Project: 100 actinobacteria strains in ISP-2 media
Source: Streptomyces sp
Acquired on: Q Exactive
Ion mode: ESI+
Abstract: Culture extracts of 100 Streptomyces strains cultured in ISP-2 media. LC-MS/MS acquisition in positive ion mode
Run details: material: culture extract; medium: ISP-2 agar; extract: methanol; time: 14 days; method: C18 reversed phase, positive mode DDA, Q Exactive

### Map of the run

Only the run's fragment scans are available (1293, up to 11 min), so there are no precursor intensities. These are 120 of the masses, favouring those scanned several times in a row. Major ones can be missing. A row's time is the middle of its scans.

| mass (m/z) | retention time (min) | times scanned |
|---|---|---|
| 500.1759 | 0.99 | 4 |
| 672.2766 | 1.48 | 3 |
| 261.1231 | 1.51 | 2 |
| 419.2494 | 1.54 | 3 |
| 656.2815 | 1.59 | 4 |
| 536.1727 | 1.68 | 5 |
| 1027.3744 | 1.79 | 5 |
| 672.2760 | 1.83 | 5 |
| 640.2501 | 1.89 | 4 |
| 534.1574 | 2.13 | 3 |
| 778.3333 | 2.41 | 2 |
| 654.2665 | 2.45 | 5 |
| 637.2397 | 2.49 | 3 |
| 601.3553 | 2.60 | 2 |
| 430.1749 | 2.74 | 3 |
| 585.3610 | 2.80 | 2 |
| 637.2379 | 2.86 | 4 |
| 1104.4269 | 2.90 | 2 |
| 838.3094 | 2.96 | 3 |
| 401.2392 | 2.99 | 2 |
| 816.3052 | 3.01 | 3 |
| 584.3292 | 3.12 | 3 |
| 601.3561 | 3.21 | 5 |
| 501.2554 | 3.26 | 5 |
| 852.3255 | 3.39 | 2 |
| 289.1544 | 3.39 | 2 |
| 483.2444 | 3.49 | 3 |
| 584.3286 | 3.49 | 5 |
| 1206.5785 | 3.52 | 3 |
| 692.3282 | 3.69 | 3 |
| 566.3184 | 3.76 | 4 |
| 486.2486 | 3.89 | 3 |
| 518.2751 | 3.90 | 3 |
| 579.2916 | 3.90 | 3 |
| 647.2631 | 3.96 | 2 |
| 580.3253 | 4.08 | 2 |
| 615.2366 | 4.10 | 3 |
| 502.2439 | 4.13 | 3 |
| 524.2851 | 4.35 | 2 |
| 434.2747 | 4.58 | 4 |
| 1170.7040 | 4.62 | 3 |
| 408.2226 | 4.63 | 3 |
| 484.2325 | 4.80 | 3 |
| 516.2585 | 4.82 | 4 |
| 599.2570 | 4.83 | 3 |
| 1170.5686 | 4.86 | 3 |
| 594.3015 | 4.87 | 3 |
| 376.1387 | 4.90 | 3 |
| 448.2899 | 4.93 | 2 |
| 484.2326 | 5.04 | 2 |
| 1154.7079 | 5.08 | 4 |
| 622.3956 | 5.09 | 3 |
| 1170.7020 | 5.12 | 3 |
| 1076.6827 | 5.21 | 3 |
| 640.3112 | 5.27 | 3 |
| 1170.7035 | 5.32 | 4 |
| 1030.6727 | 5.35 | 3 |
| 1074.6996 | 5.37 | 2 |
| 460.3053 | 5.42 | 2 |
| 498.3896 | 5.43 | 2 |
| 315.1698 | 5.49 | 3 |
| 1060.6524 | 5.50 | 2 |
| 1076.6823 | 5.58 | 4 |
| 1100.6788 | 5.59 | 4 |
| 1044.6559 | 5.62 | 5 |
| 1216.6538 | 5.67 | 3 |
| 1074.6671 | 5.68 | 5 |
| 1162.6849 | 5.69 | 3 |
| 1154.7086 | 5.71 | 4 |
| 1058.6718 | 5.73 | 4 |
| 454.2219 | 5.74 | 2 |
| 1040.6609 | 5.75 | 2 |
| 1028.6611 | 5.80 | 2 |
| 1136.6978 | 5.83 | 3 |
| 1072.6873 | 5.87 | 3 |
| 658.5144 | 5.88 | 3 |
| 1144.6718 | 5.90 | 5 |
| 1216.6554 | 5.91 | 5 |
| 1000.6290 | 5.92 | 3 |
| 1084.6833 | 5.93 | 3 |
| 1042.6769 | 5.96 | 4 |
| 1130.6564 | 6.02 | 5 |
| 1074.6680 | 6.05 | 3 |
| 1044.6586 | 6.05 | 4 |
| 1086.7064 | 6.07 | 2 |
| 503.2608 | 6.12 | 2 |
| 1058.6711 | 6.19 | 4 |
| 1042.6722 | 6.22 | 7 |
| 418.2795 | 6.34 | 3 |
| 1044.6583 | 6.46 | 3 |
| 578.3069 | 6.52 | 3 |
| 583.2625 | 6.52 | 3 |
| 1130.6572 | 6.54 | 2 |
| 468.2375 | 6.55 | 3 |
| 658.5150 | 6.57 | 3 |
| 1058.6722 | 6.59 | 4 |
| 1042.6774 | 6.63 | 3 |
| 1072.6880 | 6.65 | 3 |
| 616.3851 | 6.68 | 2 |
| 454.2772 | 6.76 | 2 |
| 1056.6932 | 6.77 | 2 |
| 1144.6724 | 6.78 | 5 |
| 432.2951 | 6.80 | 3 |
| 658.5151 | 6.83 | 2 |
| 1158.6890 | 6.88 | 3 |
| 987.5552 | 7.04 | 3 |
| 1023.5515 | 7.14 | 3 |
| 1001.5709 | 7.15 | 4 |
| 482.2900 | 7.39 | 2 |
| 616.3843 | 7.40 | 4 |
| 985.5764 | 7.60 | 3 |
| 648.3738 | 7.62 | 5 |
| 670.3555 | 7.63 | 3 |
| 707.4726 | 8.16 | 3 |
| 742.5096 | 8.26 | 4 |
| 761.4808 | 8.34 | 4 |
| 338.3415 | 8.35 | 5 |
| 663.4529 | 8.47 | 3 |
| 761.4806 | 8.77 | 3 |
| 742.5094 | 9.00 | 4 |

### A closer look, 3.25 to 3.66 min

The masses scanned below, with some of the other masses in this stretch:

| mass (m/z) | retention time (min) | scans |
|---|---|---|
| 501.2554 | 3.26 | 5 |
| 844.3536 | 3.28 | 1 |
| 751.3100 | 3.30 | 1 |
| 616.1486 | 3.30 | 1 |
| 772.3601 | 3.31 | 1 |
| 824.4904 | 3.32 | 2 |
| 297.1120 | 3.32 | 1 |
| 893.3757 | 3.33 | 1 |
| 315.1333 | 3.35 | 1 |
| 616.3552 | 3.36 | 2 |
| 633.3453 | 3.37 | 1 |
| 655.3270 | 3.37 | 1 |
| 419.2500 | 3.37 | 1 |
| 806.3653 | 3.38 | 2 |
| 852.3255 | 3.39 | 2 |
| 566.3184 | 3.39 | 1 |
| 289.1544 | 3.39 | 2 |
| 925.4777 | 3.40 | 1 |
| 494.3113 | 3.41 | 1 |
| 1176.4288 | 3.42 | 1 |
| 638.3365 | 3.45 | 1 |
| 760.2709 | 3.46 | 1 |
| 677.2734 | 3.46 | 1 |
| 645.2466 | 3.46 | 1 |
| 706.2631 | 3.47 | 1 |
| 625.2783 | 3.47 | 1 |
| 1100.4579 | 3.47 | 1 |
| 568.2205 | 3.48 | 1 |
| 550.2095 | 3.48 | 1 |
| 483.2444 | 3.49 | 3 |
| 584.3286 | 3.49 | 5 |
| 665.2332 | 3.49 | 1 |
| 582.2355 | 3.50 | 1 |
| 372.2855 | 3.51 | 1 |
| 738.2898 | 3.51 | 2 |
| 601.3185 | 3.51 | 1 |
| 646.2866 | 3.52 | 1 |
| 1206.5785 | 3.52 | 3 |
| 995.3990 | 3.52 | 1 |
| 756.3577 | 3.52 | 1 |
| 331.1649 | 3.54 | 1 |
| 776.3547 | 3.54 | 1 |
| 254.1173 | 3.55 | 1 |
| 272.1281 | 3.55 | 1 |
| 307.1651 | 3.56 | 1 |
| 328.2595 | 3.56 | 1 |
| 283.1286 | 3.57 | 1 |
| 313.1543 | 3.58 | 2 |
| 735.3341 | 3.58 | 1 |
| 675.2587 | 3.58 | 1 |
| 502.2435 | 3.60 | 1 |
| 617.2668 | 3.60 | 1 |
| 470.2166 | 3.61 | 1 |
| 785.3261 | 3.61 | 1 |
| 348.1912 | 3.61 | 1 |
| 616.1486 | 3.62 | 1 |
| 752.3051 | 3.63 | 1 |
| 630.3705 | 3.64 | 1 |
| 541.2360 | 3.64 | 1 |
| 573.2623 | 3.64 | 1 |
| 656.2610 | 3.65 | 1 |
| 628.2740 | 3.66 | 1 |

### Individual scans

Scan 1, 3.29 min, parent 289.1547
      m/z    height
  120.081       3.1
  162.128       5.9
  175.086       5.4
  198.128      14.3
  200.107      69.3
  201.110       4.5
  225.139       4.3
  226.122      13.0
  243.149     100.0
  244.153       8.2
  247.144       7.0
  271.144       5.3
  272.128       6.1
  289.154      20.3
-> Ion C16H21N2O3+, likely [M+H]+ of C16H20N2O3; structure open.
Ranked candidates for C16H20N2O3 [M+H]+:
  6% CC(C)=CCc1cc(O)c2c(CC(N)C(=O)O)c[nH]c2c1
  5% C=CC(C)(C)C1(CC(N)C(=O)O)C(=O)Nc2ccccc21 (in silico)
  89% something else
Peaks:
  289.154 = C16H21N2O3+ precursor
  272.128 = C16H18NO3+ (NH3 lost)
  271.144 = C16H19N2O2+ (H2O lost)
  247.144 = C14H19N2O2+ (C2H2O lost)
  243.149 = C15H19N2O+ (CH2O2 lost)
  226.122 = C15H16NO+ (CH5NO2 lost)
  225.139 = C15H17N2+ (CH2O2 + H2O lost)
  200.107 = C13H14NO+ (C3H7NO2 lost)
  198.128 = C14H16N+ (C2H5NO3 lost)
  175.086 = C10H11N2O+
  162.128 = C11H16N+

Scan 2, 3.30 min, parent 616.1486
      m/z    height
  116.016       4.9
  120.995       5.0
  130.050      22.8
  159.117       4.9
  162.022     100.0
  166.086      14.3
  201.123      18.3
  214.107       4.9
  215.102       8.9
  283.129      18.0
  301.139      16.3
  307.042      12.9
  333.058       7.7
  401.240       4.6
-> Small ions: 166.086 C9H12NO2+, 130.050 C5H8NO3+. No formula scored well. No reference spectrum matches.

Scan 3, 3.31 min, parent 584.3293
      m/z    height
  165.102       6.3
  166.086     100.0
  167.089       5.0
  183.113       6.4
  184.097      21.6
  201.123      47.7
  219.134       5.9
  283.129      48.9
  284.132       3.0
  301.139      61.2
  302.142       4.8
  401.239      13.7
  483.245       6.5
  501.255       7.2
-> Composition C27H46N5O9+; not identified further.
Peaks:
  501.255 = C22H37N4O9+ (C5H9N lost)
  483.245 = C22H35N4O8+
  401.239 = C18H33N4O6+
  301.139 = C13H21N2O6+
  283.129 = C13H19N2O5+
  219.134 = C9H19N2O4+
  201.123 = C9H17N2O3+
  184.097 = C9H14NO3+
  183.113 = C9H15N2O2+
  166.086 = C9H12NO2+
  165.102 = C9H13N2O+

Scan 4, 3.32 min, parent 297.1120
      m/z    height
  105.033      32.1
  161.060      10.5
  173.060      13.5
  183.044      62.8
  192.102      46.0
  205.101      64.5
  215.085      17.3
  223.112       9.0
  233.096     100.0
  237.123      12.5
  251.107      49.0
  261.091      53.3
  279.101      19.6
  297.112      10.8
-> Composition C18H17O4+; not identified further.
Peaks:
  297.112 = C18H17O4+ precursor
  279.101 = C18H15O3+ (H2O lost)
  261.091 = C18H13O2+ (2 H2O lost)
  251.107 = C17H15O2+ (CH2O2 lost)
  233.096 = C17H13O+ (CH2O2 + H2O lost)
  223.112 = C16H15O+ (C2H2O3 lost)
  215.085 = C17H11+
  205.101 = C16H13+ (C2H4O4 lost)
  183.044 = C12H7O2+
  173.060 = C11H9O2+
  161.060 = C10H9O2+
  105.033 = C7H5O+

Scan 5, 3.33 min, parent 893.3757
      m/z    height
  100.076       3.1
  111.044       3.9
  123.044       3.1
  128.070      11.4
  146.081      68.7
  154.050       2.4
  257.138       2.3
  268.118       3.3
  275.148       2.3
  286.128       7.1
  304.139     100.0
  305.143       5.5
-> Small ions: 146.081 C6H12NO3+, 128.070 C6H10NO2+. No formula scored well. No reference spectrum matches.

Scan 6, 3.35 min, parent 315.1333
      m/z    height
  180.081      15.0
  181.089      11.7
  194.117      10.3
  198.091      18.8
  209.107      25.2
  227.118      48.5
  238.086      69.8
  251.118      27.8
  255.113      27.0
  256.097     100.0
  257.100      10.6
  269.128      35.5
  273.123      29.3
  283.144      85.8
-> Ion C17H19N2O4+, likely [M+H]+ of C17H18N2O4; structure open.
Peaks:
  273.123 = C15H17N2O3+ (C2H2O lost)
  269.128 = C16H17N2O2+ (CH2O2 lost)
  256.097 = C15H14NO3+ (C2H5NO lost)
  255.113 = C15H15N2O2+ (C2H4O2 lost)
  251.118 = C16H15N2O+ (CH2O2 + H2O lost)
  238.086 = C15H12NO2+ (C2H7NO2 lost)
  227.118 = C14H15N2O+ (C3H4O3 lost)
  209.107 = C14H13N2+
  198.091 = C13H12NO+
  194.117 = C11H16NO2+
  181.089 = C13H11N+•
  180.081 = C13H10N+

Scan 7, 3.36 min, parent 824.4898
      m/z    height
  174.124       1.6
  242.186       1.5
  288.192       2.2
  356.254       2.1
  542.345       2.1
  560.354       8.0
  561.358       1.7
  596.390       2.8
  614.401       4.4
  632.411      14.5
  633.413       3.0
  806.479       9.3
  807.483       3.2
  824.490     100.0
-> Losses from the precursor: H2O to 806.479. Small ions: 174.124 C7H16N3O2+. No formula scored well. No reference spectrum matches.

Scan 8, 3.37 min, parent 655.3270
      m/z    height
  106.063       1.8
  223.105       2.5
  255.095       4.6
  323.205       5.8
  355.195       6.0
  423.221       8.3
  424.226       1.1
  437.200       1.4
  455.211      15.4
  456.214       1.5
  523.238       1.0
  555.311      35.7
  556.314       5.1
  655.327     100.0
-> Ion C27H48N6NaO11+, likely [M+Na]+ of C27H48N6O11; structure open. Class: Fatty Acyls.
Peaks:
  655.327 = C27H48N6NaO11+ precursor
  555.311 = C23H44N6NaO8+
  455.211 = C18H32N4NaO8+
  255.095 = C9H16N2NaO5+
  223.105 = C9H16N2NaO3+
  106.063 = C5H9NNa+

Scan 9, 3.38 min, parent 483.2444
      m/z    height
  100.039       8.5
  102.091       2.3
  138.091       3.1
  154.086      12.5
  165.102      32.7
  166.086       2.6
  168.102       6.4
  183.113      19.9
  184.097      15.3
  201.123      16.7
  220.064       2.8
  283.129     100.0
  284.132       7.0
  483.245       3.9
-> Ion formula probably C22H35N4O8+.
Peaks:
  483.245 = C22H35N4O8+ precursor
  283.129 = C13H19N2O5+
  201.123 = C9H17N2O3+
  184.097 = C9H14NO3+
  183.113 = C9H15N2O2+
  168.102 = C9H14NO2+
  165.102 = C9H13N2O+
  154.086 = C8H12NO2+
  100.039 = C4H6NO2+

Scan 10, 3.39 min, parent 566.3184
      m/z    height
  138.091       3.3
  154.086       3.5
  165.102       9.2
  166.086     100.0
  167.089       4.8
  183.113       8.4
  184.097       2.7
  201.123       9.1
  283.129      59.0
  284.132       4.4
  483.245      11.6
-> Ion formula probably C27H44N5O8+. Another ion of the same compound would help confirm this.
Peaks:
  483.245 = C22H35N4O8+ (C5H9N lost)
  283.129 = C13H19N2O5+
  201.123 = C9H17N2O3+
  183.113 = C9H15N2O2+
  166.086 = C9H12NO2+
  165.102 = C9H13N2O+

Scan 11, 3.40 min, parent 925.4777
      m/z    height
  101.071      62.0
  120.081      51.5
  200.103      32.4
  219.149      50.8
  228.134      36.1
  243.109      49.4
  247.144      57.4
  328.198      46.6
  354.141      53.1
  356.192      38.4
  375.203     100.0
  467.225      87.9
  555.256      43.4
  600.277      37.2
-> Small ions: 120.081 C8H10N+, 101.071 C4H9N2O+. Commonly read as 120.081 (phenylalanine immonium), though other structures fit. No formula scored well. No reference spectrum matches.

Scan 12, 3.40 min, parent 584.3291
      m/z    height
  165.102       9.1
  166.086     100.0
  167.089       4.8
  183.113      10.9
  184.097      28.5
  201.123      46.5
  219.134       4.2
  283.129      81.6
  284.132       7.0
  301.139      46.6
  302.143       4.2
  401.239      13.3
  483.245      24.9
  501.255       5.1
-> Ion C27H46N5O9+, likely [M+H]+ of C27H45N5O9; structure open.
Peaks:
  501.255 = C22H37N4O9+ (C5H9N lost)
  483.245 = C22H35N4O8+
  401.239 = C18H33N4O6+
  301.139 = C13H21N2O6+
  283.129 = C13H19N2O5+
  219.134 = C9H19N2O4+
  201.123 = C9H17N2O3+
  184.097 = C9H14NO3+
  183.113 = C9H15N2O2+
  166.086 = C9H12NO2+
  165.102 = C9H13N2O+

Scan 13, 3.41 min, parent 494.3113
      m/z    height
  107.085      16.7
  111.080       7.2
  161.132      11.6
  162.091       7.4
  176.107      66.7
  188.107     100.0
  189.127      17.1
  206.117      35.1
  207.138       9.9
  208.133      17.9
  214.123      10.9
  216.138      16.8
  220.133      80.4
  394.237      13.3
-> Ion C27H44NO7+, likely [M+H]+ of C27H43NO7; structure open.
Peaks:
  394.237 = C25H32NO3+
  220.133 = C13H18NO2+
  216.138 = C14H18NO+
  214.123 = C14H16NO+
  208.133 = C12H18NO2+
  207.138 = C13H19O2+
  206.117 = C12H16NO2+
  189.127 = C13H17O+
  188.107 = C12H14NO+
  176.107 = C11H14NO+
  162.091 = C10H12NO+
  161.132 = C12H17+
  111.080 = C7H11O+
  107.085 = C8H11+

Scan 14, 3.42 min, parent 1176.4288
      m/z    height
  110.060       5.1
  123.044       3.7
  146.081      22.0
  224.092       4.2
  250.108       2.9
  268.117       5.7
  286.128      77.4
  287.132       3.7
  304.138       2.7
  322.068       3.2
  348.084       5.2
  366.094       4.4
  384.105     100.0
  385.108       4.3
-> Small ions: 146.081 C6H12NO3+, 110.060 C6H8NO+. No formula scored well. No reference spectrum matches.

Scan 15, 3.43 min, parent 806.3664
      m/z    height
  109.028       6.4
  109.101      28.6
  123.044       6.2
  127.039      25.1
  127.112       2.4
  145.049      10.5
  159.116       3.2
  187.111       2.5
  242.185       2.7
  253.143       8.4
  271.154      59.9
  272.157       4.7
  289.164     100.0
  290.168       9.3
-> Small ions: 145.049 C6H9O4+, 127.039 C6H7O3+, 123.044 C7H7O2+, 109.101 C8H13+, 109.028 C6H5O2+. No formula scored well. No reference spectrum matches.

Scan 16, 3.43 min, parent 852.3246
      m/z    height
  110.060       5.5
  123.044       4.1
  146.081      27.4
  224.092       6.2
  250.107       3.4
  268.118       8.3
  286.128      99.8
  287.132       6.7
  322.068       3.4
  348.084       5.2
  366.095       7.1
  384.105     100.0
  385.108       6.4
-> Small ions: 146.081 C6H12NO3+, 110.060 C6H8NO+. No formula scored well. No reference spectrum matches.

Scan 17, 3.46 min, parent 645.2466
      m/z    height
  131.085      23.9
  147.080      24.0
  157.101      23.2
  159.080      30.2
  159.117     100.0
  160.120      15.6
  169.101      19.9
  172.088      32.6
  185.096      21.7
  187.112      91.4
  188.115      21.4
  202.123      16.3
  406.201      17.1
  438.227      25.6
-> Small ions: 169.101 C13H13+, 159.117 C12H15+, 157.101 C12H13+, 131.085 C10H11+. No formula scored well. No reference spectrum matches.

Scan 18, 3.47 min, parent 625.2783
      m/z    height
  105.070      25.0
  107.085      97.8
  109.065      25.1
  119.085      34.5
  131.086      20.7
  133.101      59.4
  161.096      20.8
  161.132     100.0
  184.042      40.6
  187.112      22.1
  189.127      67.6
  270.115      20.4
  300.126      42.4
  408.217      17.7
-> Small ions: 161.132 C12H17+, 133.101 C10H13+, 131.086 C10H11+, 119.085 C9H11+, 109.065 C7H9O+, 107.085 C8H11+, 105.070 C8H9+. Candidate ion formulas, none certain: C30H45N2O10S+ 0.29. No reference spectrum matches.

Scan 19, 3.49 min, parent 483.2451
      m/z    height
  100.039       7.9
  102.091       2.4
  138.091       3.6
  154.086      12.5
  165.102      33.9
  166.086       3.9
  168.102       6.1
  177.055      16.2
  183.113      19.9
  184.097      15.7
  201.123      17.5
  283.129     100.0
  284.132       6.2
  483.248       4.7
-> Ion formula probably C22H35N4O8+.
Peaks:
  483.248 = C22H35N4O8+ precursor
  283.129 = C13H19N2O5+
  201.123 = C9H17N2O3+
  184.097 = C9H14NO3+
  183.113 = C9H15N2O2+
  177.055 = C10H9O3+
  168.102 = C9H14NO2+
  165.102 = C9H13N2O+
  154.086 = C8H12NO2+
  100.039 = C4H6NO2+

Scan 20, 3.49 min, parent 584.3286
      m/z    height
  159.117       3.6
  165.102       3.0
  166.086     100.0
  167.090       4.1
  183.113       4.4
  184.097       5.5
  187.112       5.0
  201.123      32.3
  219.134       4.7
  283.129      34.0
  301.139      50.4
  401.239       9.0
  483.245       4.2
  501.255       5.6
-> Composition C27H46N5O9+; not identified further.
Peaks:
  501.255 = C22H37N4O9+ (C5H9N lost)
  483.245 = C22H35N4O8+
  401.239 = C18H33N4O6+
  301.139 = C13H21N2O6+
  283.129 = C13H19N2O5+
  219.134 = C9H19N2O4+
  201.123 = C9H17N2O3+
  187.112 = C13H15O+
  184.097 = C9H14NO3+
  183.113 = C9H15N2O2+
  166.086 = C9H12NO2+

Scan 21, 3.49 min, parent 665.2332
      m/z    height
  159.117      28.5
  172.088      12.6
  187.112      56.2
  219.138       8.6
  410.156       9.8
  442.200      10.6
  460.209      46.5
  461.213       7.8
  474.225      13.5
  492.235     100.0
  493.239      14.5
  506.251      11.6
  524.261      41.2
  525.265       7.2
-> Small ions: 159.117 C12H15+. Candidate ion formulas, none certain: C26H41N4O14S+ 0.17. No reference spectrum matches.

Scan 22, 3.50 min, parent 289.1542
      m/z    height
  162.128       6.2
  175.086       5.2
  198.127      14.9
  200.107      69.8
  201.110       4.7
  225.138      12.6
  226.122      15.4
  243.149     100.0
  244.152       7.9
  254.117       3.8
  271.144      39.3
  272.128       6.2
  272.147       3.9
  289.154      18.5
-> Ion C16H21N2O3+, likely [M+H]+ of C16H20N2O3; structure open.
Ranked candidates for C16H20N2O3 [M+H]+:
  6% CC(C)=CCc1cc(O)c2c(CC(N)C(=O)O)c[nH]c2c1
  5% C=CC(C)(C)C1(CC(N)C(=O)O)C(=O)Nc2ccccc21 (in silico)
  89% something else
Peaks:
  289.154 = C16H21N2O3+ precursor
  272.128 = C16H18NO3+ (NH3 lost)
  271.144 = C16H19N2O2+ (H2O lost)
  243.149 = C15H19N2O+ (CH2O2 lost)
  226.122 = C15H16NO+ (CH5NO2 lost)
  225.138 = C15H17N2+ (CH2O2 + H2O lost)
  200.107 = C13H14NO+ (C3H7NO2 lost)
  198.127 = C14H16N+ (C2H5NO3 lost)
  175.086 = C10H11N2O+
  162.128 = C11H16N+

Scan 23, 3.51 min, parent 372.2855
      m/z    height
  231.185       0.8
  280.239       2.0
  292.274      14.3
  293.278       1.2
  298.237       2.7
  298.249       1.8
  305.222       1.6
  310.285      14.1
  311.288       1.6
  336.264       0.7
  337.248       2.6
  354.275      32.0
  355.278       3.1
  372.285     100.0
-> Ion C19H38N3O4+, likely [M+H]+ of C19H37N3O4; structure open.
Peaks:
  372.285 = C19H38N3O4+ precursor
  354.275 = C19H36N3O3+ (H2O lost)
  337.248 = C19H33N2O3+ (H2O + NH3 lost)
  310.285 = C18H36N3O+ (CH2O3 lost)
  305.222 = C18H29N2O2+
  298.249 = C16H32N3O2+ (C3H6O2 lost)
  298.237 = C17H32NO3+ (C2H6N2O lost)
  292.274 = C18H34N3+ (CH4O4 lost)
  280.239 = C16H30N3O+ (C3H8O3 lost)

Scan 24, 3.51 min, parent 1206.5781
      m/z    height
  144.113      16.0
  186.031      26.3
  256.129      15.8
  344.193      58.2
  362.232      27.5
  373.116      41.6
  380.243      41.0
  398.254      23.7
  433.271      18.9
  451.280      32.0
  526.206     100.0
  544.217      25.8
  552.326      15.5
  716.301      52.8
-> Small ions: 144.113 C6H14N3O+. No formula scored well. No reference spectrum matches.

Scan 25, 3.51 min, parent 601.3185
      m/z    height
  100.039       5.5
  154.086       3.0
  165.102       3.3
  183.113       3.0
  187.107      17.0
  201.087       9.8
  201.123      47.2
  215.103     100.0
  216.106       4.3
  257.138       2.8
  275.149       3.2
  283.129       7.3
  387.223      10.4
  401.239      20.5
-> Ion C26H45N6O10+, likely [M+H]+ of C26H44N6O10; structure open. Class: Macrolactams.
Peaks:
  283.129 = C13H19N2O5+
  215.103 = C9H15N2O4+
  201.123 = C9H17N2O3+
  201.087 = C8H13N2O4+
  187.107 = C8H15N2O3+
  100.039 = C4H6NO2+

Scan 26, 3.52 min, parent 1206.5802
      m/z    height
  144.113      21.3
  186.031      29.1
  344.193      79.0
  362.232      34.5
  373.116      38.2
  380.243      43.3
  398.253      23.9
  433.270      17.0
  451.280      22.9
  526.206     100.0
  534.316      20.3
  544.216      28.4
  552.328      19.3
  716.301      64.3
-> Small ions: 144.113 C6H14N3O+. No formula scored well. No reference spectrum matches.

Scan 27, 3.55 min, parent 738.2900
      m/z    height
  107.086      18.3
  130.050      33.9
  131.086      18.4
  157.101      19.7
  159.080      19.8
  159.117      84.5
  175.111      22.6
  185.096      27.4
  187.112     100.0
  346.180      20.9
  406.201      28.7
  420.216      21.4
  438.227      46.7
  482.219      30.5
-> Small ions: 159.117 C12H15+, 157.101 C12H13+, 131.086 C10H11+, 130.050 C5H8NO3+, 107.086 C8H11+. No formula scored well. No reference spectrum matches.

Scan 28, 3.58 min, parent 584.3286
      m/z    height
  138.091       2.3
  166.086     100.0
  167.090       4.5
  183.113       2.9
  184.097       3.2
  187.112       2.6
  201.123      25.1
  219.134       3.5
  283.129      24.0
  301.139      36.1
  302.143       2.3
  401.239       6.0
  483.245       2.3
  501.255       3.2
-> Composition C27H46N5O9+; not identified further.
Peaks:
  401.239 = C18H33N4O6+
  301.139 = C13H21N2O6+
  283.129 = C13H19N2O5+
  201.123 = C9H17N2O3+
  166.086 = C9H12NO2+

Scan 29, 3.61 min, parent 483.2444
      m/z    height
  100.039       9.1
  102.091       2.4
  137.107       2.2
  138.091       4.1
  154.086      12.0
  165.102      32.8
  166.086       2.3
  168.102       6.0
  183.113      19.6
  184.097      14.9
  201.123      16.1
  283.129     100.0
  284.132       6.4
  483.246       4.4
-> Ion formula probably C22H35N4O8+.
Peaks:
  483.246 = C22H35N4O8+ precursor
  283.129 = C13H19N2O5+
  201.123 = C9H17N2O3+
  184.097 = C9H14NO3+
  183.113 = C9H15N2O2+
  168.102 = C9H14NO2+
  165.102 = C9H13N2O+
  154.086 = C8H12NO2+
  138.091 = C8H12NO+
  100.039 = C4H6NO2+

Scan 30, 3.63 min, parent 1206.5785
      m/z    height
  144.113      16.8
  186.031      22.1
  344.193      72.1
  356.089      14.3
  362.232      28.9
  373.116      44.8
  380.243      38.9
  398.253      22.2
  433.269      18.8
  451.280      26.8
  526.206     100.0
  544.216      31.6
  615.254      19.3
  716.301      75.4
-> Small ions: 144.113 C6H14N3O+. No formula scored well. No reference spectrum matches.

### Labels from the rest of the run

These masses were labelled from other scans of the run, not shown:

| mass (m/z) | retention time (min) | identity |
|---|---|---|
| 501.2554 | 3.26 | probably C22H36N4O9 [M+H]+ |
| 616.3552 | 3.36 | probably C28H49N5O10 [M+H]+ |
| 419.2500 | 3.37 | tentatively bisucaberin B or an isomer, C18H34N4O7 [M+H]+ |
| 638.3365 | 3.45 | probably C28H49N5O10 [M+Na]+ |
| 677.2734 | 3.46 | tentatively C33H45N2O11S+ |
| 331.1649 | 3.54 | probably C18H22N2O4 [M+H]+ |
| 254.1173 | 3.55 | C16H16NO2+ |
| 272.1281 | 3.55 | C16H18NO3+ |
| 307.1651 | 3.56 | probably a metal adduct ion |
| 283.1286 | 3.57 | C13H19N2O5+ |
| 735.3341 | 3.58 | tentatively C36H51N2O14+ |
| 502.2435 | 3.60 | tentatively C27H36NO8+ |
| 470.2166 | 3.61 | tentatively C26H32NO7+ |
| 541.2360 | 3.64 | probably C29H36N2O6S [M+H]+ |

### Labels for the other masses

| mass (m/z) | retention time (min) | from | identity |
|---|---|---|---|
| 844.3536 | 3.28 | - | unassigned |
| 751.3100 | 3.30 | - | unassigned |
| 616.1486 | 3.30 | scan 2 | unassigned |
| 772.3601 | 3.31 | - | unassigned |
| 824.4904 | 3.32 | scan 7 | unassigned |
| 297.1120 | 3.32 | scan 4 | C18H17O4+ |
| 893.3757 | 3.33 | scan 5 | unassigned |
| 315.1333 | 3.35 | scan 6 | probably C17H18N2O4 [M+H]+ |
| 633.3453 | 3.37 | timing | probably [M+H]+ of the molecule that gives 655.3270 (C27H48N6O11) |
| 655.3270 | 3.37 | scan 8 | probably C27H48N6O11 [M+Na]+ |
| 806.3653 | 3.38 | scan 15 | unassigned |
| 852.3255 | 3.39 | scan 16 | unassigned |
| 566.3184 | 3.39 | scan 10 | tentatively C27H44N5O8+ |
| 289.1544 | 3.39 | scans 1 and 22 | probably C16H20N2O3 [M+H]+ |
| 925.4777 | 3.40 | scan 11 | unassigned |
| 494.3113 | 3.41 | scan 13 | probably C27H43NO7 [M+H]+ |
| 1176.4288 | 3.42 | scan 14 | unassigned |
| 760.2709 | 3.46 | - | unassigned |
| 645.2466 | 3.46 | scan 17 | unassigned |
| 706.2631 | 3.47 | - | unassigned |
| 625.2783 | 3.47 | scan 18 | unassigned |
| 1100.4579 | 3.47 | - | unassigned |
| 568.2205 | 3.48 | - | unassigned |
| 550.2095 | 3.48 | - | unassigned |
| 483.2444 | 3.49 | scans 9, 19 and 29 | tentatively C22H35N4O8+ |
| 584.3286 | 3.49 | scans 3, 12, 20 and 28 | probably C27H45N5O9 [M+H]+ |
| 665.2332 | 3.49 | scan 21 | unassigned |
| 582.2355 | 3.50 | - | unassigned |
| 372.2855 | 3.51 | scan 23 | probably C19H37N3O4 [M+H]+ |
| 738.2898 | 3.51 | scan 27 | unassigned |
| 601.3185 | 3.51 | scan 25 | probably C26H44N6O10 [M+H]+ |
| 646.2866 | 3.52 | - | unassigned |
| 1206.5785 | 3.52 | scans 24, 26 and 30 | unassigned |
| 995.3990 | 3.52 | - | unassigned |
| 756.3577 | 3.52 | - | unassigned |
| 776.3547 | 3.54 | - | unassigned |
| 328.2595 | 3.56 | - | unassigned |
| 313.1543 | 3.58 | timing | probably [M+H-H2O]+ of the molecule that gives 331.1649 (C18H22N2O4) |
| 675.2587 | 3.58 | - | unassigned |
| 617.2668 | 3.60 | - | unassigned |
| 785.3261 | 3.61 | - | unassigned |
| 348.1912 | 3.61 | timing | probably [M+NH4]+ of the molecule that gives 331.1649 (C18H22N2O4) |
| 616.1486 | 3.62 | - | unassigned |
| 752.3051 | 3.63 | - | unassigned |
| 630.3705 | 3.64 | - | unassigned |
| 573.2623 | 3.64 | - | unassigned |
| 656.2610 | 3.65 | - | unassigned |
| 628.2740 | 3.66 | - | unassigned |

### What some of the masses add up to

- At 3.37 min, 2 masses probably come from one molecule, C27H48N6O11: 655.3270 [M+Na]+ and 633.3453 [M+H]+.
- At 3.54 min, 3 masses probably come from one molecule, C18H22N2O4: 331.1649 [M+H]+, 348.1912 [M+NH4]+ and 313.1543 [M+H-H2O]+.